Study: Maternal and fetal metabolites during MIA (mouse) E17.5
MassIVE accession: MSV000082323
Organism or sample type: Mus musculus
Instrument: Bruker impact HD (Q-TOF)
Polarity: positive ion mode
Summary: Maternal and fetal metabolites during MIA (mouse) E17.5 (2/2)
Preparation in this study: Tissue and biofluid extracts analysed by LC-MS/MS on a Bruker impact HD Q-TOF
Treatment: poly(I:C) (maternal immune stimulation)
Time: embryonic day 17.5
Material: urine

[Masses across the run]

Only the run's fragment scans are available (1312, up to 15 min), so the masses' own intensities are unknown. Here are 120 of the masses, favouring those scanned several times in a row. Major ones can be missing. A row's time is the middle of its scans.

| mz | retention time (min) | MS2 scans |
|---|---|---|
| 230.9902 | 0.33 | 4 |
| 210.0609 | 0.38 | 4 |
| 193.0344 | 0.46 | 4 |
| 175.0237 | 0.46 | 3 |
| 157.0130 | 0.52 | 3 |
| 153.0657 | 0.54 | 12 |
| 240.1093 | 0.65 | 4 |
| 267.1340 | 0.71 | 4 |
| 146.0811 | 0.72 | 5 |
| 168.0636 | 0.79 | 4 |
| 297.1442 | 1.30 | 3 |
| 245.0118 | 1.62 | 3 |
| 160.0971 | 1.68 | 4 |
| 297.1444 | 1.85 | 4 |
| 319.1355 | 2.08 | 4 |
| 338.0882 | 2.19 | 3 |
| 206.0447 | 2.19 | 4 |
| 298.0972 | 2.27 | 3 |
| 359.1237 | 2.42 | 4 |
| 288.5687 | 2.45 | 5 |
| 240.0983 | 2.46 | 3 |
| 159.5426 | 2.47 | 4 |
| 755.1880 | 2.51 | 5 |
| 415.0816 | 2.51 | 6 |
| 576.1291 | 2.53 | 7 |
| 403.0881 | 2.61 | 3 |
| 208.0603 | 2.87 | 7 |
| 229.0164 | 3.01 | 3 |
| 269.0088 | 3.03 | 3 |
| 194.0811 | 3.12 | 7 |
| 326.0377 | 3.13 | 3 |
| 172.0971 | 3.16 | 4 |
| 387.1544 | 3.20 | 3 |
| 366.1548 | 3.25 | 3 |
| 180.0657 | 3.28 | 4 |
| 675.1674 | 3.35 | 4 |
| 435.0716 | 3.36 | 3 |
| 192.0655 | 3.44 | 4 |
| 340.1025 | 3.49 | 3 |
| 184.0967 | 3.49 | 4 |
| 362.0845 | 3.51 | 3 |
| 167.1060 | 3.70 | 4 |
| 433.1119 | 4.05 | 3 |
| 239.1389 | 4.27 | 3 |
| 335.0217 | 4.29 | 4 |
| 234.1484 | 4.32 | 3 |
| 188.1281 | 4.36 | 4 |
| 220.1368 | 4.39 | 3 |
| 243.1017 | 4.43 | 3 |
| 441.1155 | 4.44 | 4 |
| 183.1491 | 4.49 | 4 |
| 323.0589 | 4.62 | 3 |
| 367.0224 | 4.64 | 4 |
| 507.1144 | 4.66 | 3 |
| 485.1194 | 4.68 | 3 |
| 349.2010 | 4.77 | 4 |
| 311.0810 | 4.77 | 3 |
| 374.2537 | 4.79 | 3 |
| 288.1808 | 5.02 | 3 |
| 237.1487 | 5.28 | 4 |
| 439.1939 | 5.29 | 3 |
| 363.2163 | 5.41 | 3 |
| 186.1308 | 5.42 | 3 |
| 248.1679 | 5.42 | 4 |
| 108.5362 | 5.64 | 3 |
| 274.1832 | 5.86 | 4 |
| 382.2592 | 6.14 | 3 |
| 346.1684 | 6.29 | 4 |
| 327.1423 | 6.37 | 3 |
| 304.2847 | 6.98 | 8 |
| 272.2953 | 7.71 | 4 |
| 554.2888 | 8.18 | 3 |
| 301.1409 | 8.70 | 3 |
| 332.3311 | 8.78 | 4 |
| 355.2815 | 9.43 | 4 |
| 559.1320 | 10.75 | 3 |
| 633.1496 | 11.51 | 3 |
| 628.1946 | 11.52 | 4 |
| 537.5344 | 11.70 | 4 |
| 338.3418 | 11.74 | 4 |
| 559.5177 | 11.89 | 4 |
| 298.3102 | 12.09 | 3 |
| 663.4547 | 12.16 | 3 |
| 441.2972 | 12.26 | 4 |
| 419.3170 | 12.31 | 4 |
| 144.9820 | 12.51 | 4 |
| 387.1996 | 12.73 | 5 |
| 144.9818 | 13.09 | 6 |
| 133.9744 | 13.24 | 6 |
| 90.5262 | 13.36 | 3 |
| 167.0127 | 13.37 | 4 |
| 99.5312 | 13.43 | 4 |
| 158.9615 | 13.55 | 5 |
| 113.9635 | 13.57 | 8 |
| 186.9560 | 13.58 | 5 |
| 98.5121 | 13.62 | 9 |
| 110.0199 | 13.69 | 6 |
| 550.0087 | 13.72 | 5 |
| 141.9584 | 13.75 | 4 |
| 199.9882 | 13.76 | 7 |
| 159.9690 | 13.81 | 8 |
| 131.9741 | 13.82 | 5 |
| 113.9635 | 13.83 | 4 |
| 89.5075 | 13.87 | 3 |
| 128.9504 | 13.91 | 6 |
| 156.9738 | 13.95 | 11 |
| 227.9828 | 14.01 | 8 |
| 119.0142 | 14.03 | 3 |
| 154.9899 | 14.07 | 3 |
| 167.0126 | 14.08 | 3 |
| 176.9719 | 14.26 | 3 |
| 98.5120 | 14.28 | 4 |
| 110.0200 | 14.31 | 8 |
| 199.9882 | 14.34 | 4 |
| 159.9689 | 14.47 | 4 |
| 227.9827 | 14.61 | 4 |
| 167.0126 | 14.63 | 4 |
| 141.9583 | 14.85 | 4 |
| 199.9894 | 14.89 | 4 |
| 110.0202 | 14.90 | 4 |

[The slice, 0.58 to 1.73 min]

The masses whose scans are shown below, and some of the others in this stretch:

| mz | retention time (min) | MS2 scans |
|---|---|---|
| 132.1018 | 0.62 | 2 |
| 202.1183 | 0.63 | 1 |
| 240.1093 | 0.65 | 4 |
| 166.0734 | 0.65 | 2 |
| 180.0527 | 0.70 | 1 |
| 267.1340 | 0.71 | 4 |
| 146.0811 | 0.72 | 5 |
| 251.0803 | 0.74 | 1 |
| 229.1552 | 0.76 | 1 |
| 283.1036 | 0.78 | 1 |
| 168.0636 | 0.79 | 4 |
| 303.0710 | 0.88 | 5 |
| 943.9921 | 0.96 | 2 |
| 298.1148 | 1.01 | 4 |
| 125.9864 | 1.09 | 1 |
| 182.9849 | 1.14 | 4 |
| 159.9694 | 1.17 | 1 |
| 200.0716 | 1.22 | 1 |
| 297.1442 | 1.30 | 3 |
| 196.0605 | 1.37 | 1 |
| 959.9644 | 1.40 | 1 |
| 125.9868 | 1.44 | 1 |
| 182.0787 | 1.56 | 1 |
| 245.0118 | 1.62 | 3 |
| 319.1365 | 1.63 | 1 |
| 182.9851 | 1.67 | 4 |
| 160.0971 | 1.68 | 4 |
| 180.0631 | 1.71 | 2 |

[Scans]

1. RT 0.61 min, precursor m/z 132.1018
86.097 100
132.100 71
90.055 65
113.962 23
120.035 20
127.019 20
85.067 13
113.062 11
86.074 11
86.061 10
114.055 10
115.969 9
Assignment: Mass differences fit C3H6 to 90.055, CH2O2 to 86.097, C2H6O to 86.061. Formula candidates: C6H14NO2+, score 0.45.

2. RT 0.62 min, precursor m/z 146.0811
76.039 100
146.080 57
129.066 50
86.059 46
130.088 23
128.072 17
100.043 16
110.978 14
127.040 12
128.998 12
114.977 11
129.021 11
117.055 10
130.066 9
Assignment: Ion C6H12NO3+, likely [M+H]+ of C6H11NO3; structure open. This scan alone may not settle the call. (p = 0.87).
Peaks:
  146.080 = C6H12NO3+ precursor
  128.072 = C6H10NO2+ (H2O lost)
  117.055 = C5H9O3+ (CH3N lost)
  86.059 = C4H8NO+ (C2H4O2 lost)
  76.039 = C2H6NO2+ (C4H6O lost)

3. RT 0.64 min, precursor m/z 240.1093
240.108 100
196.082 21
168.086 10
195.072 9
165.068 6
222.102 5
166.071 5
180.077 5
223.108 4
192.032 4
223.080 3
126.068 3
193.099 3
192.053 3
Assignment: Tentatively Dihydrobiopterin, CC(O)C(O)C1=Nc2c([nH]c(N)nc2=O)NC1 (C9H13N5O3, [M+H]+).

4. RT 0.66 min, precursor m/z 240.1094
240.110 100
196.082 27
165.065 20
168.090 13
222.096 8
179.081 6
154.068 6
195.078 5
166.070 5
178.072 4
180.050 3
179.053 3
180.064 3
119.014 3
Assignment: Tentative: Dihydrobiopterin (C9H13N5O3, [M+H]+), O=c1nc(N)[nH]c2c1N=C(C(O)C(C)O)CN2, or a close isomer.
Peaks:
  240.110 = C9H14N5O3+ precursor
  196.082 = C7H10N5O2+ (C2H4O lost)
  178.072 = C7H8N5O+ (C2H6O2 lost)
  165.065 = C8H9N2O2+ (CH5N3O lost)

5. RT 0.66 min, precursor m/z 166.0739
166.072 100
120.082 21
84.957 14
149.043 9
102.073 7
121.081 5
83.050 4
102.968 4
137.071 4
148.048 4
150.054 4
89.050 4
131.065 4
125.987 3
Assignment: Ion formula probably C6H8N5O+. This scan alone may not settle the call.

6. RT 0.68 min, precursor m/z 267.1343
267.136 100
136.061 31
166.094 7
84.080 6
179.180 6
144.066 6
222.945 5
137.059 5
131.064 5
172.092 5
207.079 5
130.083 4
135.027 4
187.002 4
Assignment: Ion formula probably C13H19N2O4+. This spectrum alone may not be enough to confirm it. (p = 0.56).
Peaks:
  267.136 = C13H19N2O4+ precursor
  144.066 = C6H10NO3+ (C7H9NO lost)
  137.059 = C8H9O2+ (C5H10N2O2 lost)
  136.061 = C4H10NO4+ (C9H9N lost)
  84.080 = C5H10N+ (C8H9NO4 lost)
Chance of each structure for C13H18N2O4 [M+H]+:
  H-Thr-Phe-OH, CC(O)C(N)C(=O)NC(Cc1ccccc1)C(=O)O (0.32)
  not listed (0.68)

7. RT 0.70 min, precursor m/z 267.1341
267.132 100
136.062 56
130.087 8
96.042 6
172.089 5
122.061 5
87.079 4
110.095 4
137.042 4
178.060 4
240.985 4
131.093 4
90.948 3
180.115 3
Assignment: Ion formula probably C13H19N2O4+. This scan alone may not settle the call. (p = 0.73).
Peaks:
  267.132 = C13H19N2O4+ precursor
  136.062 = C4H10NO4+ (C9H9N lost)
  130.087 = C6H12NO2+ (C7H7NO2 lost)
  122.061 = C7H8NO+ (C6H11NO3 lost)
  87.079 = C5H11O+ (C8H8N2O3 lost)

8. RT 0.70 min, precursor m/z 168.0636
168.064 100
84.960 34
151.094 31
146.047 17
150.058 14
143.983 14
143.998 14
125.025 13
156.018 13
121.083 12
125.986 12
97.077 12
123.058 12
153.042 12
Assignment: Comes out with scan 2, and together they fit one molecule, C6H11NO3, as [M+H]+ there and [M+Na]+ here. That would make the ion C6H11NNaO3+.

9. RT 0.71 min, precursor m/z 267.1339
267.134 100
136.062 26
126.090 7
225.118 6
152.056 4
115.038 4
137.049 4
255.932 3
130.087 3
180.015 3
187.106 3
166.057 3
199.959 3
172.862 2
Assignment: Ion C13H19N2O4+, likely [M+H]+ of C13H18N2O4; structure open. This scan alone may not settle the call. (p = 0.72).
Peaks:
  267.134 = C13H19N2O4+ precursor
  187.106 = C8H15N2O3+ (C5H4O lost)
  130.087 = C6H12NO2+ (C7H7NO2 lost)
  115.038 = C5H7O3+ (C8H12N2O lost)

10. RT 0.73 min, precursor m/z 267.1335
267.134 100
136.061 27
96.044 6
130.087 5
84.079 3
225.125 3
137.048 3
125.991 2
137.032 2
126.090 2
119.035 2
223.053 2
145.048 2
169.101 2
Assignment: Ion C13H19N2O4+, likely [M+H]+ of C13H18N2O4; structure open. (p = 0.71). Likely class: Carboxylic acids and derivatives. This scan alone may not settle the call.
Peaks:
  267.134 = C13H19N2O4+ precursor
  225.125 = C11H17N2O3+ (C2H2O lost)
  136.061 = C4H10NO4+ (C9H9N lost)
  130.087 = C6H12NO2+ (C7H7NO2 lost)
  126.090 = C7H12NO+ (C6H7NO3 lost)
  119.035 = C4H7O4+ (C9H12N2 lost)
  96.044 = C5H6NO+ (C8H13NO3 lost)

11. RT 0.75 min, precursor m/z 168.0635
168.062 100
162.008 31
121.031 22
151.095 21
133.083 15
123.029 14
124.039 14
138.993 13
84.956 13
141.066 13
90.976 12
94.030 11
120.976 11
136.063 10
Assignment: Elutes with scan 2, and together they fit one molecule, C6H11NO3, as [M+H]+ there and [M+Na]+ here. So this ion is probably C6H11NNaO3+.

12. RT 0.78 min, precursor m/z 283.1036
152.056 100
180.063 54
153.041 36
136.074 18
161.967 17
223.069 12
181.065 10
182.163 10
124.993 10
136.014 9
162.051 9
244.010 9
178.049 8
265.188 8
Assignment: Formula candidates: C11H15N4O5+, score 0.42.

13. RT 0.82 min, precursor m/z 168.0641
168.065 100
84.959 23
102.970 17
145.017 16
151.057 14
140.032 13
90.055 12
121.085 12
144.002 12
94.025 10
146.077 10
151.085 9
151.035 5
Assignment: This mass peaks at the same time as that of scan 2, and the two masses fit one molecule, C6H11NO3, as [M+H]+ there and [M+Na]+ here. That would make the ion C6H11NNaO3+.

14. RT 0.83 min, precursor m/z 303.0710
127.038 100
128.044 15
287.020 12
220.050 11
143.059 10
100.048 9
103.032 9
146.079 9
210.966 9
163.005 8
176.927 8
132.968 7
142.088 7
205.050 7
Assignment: Ion formula probably C11H12N4NaO5+. Another ion of the same compound would help confirm this. (p = 0.74).
Peaks:
  143.059 = C7H8N2Na+ (C4H4N2O5 lost)
  127.038 = C6H7O3+ (C5H5N4NaO2 lost)

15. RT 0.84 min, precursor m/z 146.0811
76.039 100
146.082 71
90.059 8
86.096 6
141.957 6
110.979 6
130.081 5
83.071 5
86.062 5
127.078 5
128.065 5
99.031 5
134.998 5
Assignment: Ion C6H12NO3+, likely [M+H]+ of C6H11NO3; structure open. This scan alone may not settle the call. (p = 0.93).
Peaks:
  146.082 = C6H12NO3+ precursor
  76.039 = C2H6NO2+ (C4H6O lost)
Chance of each structure for C6H11NO3 [M+H]+:
  N-Isobutyrylglycine, CC(C)C(=O)NCC(=O)O (0.08)
  N-butyrylglycine, CCCC(=O)NCC(=O)O (0.07)
  not listed (0.85)

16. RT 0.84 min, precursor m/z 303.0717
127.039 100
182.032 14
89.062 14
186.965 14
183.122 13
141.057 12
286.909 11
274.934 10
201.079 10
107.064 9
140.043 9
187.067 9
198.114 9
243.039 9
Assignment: Ion formula probably C11H12N4NaO5+. Another ion of the same compound would help confirm this. (p = 0.70).
Peaks:
  243.039 = C10H8N2NaO4+ (CH4N2O lost)
  201.079 = C10H9N4O+ (CH3NaO4 lost)
  182.032 = C8H5N3NaO+ (C3H7NO4 lost)
  140.043 = C3H7N3NaO2+ (C8H5NO3 lost)
  127.039 = C6H7O3+ (C5H5N4NaO2 lost)

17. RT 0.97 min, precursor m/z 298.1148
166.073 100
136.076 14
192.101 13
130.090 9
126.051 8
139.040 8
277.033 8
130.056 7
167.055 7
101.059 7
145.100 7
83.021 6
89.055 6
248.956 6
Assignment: Ion formula probably C11H16N5O5+. (p = 0.69). Likely class: Purine nucleosides.
Peaks:
  167.055 = C6H7N4O2+ (C5H9NO3 lost)
  166.073 = C6H8N5O+ (C5H8O4 lost)
  139.040 = C7H7O3+ (C4H9N5O2 lost)
  136.076 = C8H10NO+ (C3H6N4O4 lost)
  101.059 = C5H9O2+ (C6H7N5O3 lost)

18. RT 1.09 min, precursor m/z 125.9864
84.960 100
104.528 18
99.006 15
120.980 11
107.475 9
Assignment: Likely inorganic or metal-containing ion. (p = 0.80)

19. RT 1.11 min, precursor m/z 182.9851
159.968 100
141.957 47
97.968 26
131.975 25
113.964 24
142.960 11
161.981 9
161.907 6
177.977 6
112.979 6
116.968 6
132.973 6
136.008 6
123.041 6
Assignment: Likely inorganic or metal-containing ion. (p = 0.80)

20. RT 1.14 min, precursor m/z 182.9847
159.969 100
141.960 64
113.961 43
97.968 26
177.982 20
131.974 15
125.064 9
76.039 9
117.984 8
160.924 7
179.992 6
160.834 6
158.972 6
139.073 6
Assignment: Likely inorganic or metal-containing ion. (p = 0.80)

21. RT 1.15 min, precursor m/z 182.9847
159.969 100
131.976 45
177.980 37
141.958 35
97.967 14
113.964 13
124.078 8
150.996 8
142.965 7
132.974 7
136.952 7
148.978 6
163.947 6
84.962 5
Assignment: Likely inorganic or metal-containing ion. (p = 0.80)

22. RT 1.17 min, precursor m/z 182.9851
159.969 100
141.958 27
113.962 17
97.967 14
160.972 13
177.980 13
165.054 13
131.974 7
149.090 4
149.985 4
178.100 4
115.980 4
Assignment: Likely inorganic or metal-containing ion. (p = 0.80)

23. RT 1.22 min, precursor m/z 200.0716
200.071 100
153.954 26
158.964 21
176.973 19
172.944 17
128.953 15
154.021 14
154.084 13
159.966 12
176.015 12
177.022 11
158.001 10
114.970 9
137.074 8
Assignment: Ion formula probably C7H15NNaO2S+. Another ion of the same compound would help confirm this.

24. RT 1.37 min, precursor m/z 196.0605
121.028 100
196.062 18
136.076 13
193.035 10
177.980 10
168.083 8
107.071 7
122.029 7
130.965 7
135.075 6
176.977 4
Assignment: Ion C9H10NO4+, likely [M+H]+ of C9H9NO4; structure open. (p = 0.81).
Peaks:
  196.062 = C9H10NO4+ precursor
  121.028 = C7H5O2+ (C2H5NO2 lost)
Chance of each structure for C9H9NO4 [M+H]+:
  alpha-Hydroxyhippuric acid, O=C(NC(O)C(=O)O)c1ccccc1 (0.11)
  salamidacetic acid, NC(=O)c1ccccc1OCC(=O)O (0.03)
  not listed (0.86)

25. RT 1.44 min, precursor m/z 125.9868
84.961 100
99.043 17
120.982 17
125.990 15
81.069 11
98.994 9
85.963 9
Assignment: Likely inorganic or metal-containing ion. (p = 0.80)

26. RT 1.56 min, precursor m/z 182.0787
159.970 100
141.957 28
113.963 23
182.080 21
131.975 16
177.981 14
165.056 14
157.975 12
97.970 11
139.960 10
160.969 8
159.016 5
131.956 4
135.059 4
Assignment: Likely inorganic or metal-containing ion. (p = 0.80)

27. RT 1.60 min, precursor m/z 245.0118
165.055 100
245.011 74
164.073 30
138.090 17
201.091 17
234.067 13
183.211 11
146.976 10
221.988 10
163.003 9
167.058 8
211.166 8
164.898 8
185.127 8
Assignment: Mass differences fit SO3 to 165.055. Formula candidates: C9H9O6S+, score 0.16.

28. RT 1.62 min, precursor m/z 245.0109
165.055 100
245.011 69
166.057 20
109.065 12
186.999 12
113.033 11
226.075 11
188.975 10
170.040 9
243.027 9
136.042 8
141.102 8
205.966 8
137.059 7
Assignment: Mass differences fit SO3 to 165.055. Formula candidates: C9H9O6S+, score 0.45.

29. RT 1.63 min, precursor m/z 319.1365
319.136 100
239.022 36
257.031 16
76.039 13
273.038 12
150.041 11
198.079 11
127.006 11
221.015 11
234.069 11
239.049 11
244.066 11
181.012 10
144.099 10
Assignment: No confident match or formula.

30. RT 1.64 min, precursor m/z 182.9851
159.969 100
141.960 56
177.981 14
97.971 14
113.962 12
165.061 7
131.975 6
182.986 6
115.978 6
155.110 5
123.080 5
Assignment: Likely inorganic or metal-containing ion. (p = 0.80)

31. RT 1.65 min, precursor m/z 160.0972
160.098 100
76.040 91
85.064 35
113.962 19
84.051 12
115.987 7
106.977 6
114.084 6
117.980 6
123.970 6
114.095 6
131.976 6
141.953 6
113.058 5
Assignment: Ion C7H14NO3+, likely [M+H]+ of C7H13NO3; structure open. This scan alone may not settle the call. (p = 0.82).
Peaks:
  160.098 = C7H14NO3+ precursor
  85.064 = C5H9O+ (C2H5NO2 lost)
  76.040 = C2H6NO2+ (C5H8O lost)

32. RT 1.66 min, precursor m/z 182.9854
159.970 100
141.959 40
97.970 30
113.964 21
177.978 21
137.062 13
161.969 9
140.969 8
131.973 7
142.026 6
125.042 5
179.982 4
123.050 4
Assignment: Likely inorganic or metal-containing ion. (p = 0.80)

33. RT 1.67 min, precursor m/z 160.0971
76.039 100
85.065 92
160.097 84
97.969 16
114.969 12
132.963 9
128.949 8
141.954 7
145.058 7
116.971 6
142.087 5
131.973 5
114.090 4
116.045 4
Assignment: Ion C7H14NO3+, likely [M+H]+ of C7H13NO3; structure open. (p = 0.93). Likely class: Carboxylic acids and derivatives. This scan alone may not settle the call.
Peaks:
  160.097 = C7H14NO3+ precursor
  142.087 = C7H12NO2+ (H2O lost)
  85.065 = C5H9O+ (C2H5NO2 lost)
  76.039 = C2H6NO2+ (C5H8O lost)
Chance of each structure for C7H13NO3 [M+H]+:
  Gly-C5:0, CCCCC(=O)NCC(=O)O (0.06)
  Isovalerylglycine, CC(C)CC(=O)NCC(=O)O (0.06)
  not listed (0.88)

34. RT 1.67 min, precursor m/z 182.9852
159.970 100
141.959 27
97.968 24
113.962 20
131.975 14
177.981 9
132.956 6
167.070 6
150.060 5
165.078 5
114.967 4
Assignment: Likely inorganic or metal-containing ion. (p = 0.80)

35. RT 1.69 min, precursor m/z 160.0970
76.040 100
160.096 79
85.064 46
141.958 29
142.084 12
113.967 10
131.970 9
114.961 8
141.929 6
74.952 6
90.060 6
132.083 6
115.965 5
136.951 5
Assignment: Ion C7H14NO3+, likely [M+H]+ of C7H13NO3; structure open. This scan alone may not settle the call. (p = 0.82).
Peaks:
  160.096 = C7H14NO3+ precursor
  85.064 = C5H9O+ (C2H5NO2 lost)
  76.040 = C2H6NO2+ (C5H8O lost)

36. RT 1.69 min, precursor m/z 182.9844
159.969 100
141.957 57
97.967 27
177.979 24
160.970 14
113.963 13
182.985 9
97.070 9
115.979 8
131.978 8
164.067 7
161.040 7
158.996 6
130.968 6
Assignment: Likely inorganic or metal-containing ion. (p = 0.80)

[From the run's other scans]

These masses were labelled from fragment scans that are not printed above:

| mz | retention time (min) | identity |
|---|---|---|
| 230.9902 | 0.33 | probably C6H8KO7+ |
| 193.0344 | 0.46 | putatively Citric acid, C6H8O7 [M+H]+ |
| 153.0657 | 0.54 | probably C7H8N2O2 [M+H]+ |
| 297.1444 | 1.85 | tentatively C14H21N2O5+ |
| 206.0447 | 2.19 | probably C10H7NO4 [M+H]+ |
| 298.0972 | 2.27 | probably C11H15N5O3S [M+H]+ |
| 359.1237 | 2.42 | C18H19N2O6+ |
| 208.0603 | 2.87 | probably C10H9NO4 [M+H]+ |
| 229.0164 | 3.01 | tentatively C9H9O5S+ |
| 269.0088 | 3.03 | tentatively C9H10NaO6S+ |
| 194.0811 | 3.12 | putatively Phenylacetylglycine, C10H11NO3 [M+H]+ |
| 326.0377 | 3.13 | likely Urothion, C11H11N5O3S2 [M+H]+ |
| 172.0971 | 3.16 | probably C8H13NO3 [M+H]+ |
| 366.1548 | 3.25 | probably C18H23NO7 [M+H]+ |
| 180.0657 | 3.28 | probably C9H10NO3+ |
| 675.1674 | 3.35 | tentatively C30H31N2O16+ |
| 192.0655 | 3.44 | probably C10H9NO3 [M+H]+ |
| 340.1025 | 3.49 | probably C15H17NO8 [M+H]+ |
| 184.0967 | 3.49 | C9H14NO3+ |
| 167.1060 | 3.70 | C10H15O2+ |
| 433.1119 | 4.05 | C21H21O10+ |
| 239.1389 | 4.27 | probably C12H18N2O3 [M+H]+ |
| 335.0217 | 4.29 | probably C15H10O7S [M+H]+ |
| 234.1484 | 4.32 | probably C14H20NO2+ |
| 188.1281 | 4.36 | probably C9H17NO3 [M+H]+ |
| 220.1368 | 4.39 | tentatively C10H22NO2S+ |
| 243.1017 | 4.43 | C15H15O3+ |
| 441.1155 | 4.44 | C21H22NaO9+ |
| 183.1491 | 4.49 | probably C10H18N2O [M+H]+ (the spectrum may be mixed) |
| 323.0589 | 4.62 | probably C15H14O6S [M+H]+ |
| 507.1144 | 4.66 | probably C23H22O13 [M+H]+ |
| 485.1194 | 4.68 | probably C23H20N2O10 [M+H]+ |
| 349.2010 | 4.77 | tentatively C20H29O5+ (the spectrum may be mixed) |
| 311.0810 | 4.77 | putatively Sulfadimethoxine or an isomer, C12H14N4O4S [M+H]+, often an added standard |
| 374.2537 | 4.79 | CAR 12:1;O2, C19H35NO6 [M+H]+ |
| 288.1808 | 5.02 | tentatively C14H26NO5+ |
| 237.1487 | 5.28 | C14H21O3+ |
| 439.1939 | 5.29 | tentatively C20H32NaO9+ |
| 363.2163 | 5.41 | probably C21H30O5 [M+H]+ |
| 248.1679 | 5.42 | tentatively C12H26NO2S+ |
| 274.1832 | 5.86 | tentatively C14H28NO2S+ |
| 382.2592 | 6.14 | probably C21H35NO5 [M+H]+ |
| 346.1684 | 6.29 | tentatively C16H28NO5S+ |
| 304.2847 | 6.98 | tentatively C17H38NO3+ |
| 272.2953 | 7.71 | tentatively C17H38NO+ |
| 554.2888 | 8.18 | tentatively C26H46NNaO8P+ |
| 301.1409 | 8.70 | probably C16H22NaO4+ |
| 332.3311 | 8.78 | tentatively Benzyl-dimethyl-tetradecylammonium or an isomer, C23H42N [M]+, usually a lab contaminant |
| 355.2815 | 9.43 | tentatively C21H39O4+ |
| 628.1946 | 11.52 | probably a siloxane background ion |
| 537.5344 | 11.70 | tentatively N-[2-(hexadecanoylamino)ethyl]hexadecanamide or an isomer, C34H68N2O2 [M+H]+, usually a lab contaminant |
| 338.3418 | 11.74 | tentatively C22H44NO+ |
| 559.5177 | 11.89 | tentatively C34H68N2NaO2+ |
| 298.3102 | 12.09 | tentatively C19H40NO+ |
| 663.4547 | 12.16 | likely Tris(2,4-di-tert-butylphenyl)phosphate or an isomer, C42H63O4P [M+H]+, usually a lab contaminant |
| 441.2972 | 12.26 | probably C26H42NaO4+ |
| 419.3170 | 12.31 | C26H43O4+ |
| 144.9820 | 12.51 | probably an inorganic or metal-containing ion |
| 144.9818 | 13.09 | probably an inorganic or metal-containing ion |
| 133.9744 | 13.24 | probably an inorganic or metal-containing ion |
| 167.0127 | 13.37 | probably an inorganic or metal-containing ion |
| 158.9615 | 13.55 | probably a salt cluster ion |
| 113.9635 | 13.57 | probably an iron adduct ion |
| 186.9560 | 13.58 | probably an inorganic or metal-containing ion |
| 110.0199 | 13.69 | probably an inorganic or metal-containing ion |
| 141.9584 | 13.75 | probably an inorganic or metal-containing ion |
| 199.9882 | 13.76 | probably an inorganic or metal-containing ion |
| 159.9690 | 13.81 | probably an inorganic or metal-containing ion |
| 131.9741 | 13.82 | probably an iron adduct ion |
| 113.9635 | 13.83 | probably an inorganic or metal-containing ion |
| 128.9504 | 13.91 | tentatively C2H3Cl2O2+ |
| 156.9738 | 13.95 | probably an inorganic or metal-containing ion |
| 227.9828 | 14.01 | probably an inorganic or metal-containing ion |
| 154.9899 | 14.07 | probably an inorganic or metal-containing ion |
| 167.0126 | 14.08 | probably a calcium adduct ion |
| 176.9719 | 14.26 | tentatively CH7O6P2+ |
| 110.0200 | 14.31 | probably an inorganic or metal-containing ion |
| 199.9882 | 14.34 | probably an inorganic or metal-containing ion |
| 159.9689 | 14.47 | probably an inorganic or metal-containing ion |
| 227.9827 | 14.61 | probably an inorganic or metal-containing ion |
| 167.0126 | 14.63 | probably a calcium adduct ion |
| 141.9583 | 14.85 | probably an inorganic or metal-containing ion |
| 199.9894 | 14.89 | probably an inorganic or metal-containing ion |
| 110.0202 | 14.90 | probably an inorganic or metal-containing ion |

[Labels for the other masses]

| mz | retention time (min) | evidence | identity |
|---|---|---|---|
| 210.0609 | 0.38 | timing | probably [M+NH4]+ of the molecule that gives 193.0344 (putatively Citric acid) |
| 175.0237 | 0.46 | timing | probably [M+H-H2O]+ of the molecule that gives 193.0344 (putatively Citric acid) |
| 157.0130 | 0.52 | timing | probably [M+H-2H2O]+ of the molecule that gives 193.0344 (putatively Citric acid) |
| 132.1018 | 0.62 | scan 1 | no label |
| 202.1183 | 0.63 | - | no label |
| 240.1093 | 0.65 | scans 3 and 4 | tentatively Dihydrobiopterin, C9H13N5O3 [M+H]+ |
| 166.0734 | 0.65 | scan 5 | tentatively C6H8N5O+ |
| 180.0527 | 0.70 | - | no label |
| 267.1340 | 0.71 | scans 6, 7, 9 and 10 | probably C13H18N2O4 [M+H]+ |
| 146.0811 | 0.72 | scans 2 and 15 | probably C6H11NO3 [M+H]+ |
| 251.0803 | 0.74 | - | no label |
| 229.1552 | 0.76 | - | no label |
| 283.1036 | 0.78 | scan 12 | no label |
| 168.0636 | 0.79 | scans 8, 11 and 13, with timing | probably [M+Na]+ of the molecule that gives 146.0811 (C6H11NO3) |
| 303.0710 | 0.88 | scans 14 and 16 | tentatively C11H12N4NaO5+ |
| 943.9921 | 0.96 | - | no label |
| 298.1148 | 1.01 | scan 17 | tentatively C11H16N5O5+ |
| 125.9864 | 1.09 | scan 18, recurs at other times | probably an inorganic or metal-containing ion (perhaps background, or a peak's tail) |
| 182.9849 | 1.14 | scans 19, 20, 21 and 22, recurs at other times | probably an inorganic or metal-containing ion (perhaps background, or a peak's tail) |
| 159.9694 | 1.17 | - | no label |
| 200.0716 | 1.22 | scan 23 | tentatively C7H15NNaO2S+ |
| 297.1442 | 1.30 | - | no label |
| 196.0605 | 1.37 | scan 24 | probably C9H9NO4 [M+H]+ |
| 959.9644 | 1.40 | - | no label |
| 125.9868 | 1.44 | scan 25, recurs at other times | probably an inorganic or metal-containing ion (perhaps background, or a peak's tail) |
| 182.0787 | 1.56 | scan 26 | probably an inorganic or metal-containing ion |
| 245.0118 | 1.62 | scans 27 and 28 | no label |
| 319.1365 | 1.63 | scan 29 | no label |
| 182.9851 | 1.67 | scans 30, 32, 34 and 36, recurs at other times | probably an inorganic or metal-containing ion (perhaps background, or a peak's tail) |
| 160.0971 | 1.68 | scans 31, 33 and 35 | probably C7H13NO3 [M+H]+ |
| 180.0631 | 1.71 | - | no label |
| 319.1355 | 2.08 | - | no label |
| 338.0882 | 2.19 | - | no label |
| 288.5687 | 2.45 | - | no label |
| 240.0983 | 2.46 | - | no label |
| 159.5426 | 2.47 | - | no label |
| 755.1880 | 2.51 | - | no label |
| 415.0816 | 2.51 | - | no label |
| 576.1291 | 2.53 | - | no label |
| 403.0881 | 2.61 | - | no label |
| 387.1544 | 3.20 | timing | probably [2M+H]+ of the molecule that gives 194.0811 (putatively Phenylacetylglycine) |
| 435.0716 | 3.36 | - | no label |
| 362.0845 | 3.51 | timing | probably [M+Na]+ of the molecule that gives 340.1025 (C15H17NO8) |
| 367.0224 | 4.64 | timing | probably [M+2Na-H]+ of the molecule that gives 323.0589 (C15H14O6S) |
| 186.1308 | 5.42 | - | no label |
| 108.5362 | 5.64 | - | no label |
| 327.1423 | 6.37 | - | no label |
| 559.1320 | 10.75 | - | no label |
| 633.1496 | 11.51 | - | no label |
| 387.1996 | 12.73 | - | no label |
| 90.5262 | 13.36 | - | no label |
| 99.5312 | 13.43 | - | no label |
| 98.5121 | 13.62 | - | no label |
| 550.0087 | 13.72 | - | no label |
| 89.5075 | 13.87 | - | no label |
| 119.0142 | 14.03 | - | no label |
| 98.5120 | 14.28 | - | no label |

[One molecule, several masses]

- At 0.46 min, 4 masses probably come from one molecule, putatively Citric acid (C6H8O7): 193.0344 [M+H]+, 210.0609 [M+NH4]+, 175.0237 [M+H-H2O]+ and 157.0130 [M+H-2H2O]+.
- At 0.72 min, 2 masses probably come from one molecule, C6H11NO3: 146.0811 [M+H]+ and 168.0636 [M+Na]+.
- At 3.12 min, 2 masses probably come from one molecule, putatively Phenylacetylglycine (C10H11NO3): 194.0811 [M+H]+ and 387.1544 [2M+H]+.
- At 3.49 min, 2 masses probably come from one molecule, C15H17NO8: 340.1025 [M+H]+ and 362.0845 [M+Na]+.
- At 4.62 min, 2 masses probably come from one molecule, C15H14O6S: 323.0589 [M+H]+ and 367.0224 [M+2Na-H]+.